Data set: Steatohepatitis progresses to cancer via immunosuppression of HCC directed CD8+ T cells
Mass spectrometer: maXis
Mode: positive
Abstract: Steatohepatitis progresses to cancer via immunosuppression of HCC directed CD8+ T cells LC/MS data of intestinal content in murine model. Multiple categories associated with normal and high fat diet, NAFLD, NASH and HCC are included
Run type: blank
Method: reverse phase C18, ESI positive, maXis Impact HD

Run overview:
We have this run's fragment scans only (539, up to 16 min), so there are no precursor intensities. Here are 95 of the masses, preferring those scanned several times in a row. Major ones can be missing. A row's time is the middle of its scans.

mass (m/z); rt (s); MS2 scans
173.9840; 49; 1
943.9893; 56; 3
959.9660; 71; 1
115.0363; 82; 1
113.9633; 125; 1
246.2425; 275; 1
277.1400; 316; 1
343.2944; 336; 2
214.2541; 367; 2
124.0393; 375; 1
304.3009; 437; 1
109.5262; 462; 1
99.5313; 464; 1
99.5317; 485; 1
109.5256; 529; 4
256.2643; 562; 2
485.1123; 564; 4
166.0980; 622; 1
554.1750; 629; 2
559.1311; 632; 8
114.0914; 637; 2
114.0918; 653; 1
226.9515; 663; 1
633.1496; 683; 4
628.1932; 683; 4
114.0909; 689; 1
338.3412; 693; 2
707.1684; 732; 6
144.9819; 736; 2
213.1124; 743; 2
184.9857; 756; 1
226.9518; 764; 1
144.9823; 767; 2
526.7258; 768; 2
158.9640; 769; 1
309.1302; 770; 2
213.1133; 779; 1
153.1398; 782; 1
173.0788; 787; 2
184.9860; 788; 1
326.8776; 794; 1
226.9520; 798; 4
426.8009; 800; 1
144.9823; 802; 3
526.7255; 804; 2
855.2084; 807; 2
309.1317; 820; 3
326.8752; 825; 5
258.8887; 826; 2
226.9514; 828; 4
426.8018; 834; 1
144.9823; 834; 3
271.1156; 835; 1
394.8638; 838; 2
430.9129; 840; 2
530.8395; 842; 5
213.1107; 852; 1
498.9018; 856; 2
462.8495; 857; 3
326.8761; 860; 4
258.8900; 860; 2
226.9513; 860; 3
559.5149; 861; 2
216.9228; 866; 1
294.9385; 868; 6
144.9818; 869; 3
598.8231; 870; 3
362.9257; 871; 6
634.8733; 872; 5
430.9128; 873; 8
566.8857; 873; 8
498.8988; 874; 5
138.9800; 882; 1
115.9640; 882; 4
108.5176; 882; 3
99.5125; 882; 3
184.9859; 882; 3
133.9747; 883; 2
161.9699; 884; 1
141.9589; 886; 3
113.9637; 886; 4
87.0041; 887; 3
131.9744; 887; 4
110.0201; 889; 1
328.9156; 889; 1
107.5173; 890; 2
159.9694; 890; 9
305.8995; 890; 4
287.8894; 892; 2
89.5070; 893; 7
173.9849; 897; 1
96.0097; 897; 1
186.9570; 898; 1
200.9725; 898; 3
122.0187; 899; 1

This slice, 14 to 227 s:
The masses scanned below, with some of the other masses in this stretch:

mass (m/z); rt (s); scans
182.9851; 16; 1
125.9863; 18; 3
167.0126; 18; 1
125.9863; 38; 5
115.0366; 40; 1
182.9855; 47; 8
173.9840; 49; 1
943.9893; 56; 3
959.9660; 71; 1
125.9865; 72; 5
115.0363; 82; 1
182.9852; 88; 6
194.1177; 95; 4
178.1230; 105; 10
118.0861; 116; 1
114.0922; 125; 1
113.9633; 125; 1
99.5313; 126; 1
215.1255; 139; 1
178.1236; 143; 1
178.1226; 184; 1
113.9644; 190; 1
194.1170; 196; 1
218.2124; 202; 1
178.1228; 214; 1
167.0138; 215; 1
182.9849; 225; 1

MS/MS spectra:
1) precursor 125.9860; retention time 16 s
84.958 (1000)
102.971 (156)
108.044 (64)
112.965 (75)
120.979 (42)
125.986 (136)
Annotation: Reads as calcium adduct ion (CaC3H4NO2+). (p = 0.65)

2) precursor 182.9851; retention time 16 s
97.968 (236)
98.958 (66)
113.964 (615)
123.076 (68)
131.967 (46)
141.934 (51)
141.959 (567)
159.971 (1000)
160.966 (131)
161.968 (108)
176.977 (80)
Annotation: Reads as inorganic or metal-containing ion. (p = 0.80)

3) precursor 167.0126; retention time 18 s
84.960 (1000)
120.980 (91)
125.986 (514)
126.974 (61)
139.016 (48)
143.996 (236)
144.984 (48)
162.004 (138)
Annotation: Reads as inorganic or metal-containing ion. (p = 0.80)

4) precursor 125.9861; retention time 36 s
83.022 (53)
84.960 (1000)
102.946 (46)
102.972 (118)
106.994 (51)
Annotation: Reads as calcium adduct ion (CaC3H4NO2+). (p = 0.63)

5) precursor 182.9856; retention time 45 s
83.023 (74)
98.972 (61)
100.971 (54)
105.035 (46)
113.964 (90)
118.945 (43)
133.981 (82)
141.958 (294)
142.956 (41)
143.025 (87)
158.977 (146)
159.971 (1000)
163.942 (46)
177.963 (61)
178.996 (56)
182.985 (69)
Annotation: Reads as inorganic or metal-containing ion. (p = 0.80)

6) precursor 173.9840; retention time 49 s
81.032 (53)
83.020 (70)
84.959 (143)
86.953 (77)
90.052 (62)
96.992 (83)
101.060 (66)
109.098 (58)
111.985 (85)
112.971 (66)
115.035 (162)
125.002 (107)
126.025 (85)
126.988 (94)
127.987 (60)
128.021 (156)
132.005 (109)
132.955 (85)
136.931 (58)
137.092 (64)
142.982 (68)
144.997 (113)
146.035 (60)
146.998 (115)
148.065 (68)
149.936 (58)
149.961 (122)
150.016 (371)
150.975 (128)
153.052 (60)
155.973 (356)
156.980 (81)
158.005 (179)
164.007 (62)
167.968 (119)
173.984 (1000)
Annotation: Tentative composition C5H4NO4S+. A better scan would help confirm this.

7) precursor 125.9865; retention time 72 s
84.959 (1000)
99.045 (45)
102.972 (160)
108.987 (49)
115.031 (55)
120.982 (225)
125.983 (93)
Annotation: Reads as calcium adduct ion (CaC3H4NO2+). (p = 0.65)

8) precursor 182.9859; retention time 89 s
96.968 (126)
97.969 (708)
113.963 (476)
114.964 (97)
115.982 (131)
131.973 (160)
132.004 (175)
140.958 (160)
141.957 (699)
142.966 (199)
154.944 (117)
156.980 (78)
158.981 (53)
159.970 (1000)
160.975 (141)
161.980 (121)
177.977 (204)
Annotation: Reads as inorganic or metal-containing ion. (p = 0.80)

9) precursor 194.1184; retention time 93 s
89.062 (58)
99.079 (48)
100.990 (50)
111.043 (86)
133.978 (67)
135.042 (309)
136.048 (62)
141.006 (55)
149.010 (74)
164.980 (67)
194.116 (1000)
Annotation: The ion is C11H16NO2+. A better scan would help confirm this. (p = 0.97).
Annotated peaks: 194.116: C11H16NO2+ (precursor); 135.042: C8H7O2+ (C3H9N lost); 111.043: C6H7O2+ (C5H9N lost); 99.079: C6H11O+ (C5H5NO lost)

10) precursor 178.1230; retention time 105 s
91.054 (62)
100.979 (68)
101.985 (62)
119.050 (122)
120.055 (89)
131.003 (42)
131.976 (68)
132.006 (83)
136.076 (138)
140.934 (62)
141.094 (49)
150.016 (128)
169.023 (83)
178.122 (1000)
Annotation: Tentative composition C11H16NO+.

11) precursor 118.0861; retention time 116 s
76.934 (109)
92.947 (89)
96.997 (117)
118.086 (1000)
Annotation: Tentative composition C5H12NO2+.

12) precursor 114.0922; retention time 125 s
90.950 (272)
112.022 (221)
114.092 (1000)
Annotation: Tentative composition C6H12NO+. Another ion of the same compound would help confirm this.

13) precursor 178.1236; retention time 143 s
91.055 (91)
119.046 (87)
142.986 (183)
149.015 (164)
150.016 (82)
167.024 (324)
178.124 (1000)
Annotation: Tentative composition C11H16NO+.

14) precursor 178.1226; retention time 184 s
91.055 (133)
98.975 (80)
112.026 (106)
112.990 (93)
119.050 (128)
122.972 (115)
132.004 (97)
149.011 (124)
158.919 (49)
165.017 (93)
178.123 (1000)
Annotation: Tentative composition C11H16NO+.

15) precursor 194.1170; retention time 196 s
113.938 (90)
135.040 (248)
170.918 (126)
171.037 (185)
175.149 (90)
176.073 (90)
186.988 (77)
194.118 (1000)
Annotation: Tentative composition C11H16NO2+. A better scan would help confirm this.

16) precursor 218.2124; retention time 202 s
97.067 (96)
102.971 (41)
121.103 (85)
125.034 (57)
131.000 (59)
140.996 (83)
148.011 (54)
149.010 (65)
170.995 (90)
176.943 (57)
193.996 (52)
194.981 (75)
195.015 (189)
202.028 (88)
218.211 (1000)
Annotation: Tentative composition C12H28NO2+. A better scan would help confirm this.

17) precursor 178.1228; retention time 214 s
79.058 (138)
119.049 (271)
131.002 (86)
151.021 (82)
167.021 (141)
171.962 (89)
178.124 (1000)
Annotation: Tentative composition C11H16NO+.

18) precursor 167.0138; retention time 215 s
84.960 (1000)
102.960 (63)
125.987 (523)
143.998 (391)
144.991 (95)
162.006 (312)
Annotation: Reads as manganese adduct ion (MnC6H10NO+). (p = 0.63)

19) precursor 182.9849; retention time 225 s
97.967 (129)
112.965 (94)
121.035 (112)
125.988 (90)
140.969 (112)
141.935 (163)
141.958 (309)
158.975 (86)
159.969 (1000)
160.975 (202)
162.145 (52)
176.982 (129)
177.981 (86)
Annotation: Reads as inorganic or metal-containing ion. (p = 0.80)

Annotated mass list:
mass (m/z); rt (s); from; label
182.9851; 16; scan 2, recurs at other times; probably an inorganic or metal-containing ion (perhaps background, or a peak's tail)
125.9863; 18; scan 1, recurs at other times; probably a calcium adduct ion (perhaps background, or a peak's tail)
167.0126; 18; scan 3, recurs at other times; probably an inorganic or metal-containing ion (perhaps background, or a peak's tail)
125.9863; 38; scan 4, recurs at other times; probably a calcium adduct ion (perhaps background, or a peak's tail)
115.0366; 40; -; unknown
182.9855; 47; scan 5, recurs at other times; probably an inorganic or metal-containing ion (perhaps background, or a peak's tail)
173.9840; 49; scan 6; tentatively C5H4NO4S+
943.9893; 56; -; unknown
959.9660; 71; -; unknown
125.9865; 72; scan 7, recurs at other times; probably a calcium adduct ion (perhaps background, or a peak's tail)
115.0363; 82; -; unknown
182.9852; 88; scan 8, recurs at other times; probably an inorganic or metal-containing ion (perhaps background, or a peak's tail)
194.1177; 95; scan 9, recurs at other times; probably C11H16NO2+ (perhaps background, or a peak's tail)
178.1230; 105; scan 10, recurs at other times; tentatively C11H16NO+ (perhaps background, or a peak's tail)
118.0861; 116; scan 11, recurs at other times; tentatively C5H12NO2+ (perhaps background, or a peak's tail)
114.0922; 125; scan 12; tentatively C6H12NO+
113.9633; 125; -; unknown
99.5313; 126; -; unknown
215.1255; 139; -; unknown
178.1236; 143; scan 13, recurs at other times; tentatively C11H16NO+ (perhaps background, or a peak's tail)
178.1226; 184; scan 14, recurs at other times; tentatively C11H16NO+ (perhaps background, or a peak's tail)
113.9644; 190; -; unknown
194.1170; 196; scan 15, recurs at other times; tentatively C11H16NO2+ (perhaps background, or a peak's tail)
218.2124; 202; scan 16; tentatively C12H28NO2+
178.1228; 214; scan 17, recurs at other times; tentatively C11H16NO+ (perhaps background, or a peak's tail)
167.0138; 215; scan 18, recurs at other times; probably a manganese adduct ion (perhaps background, or a peak's tail)
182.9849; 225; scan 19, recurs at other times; probably an inorganic or metal-containing ion (perhaps background, or a peak's tail)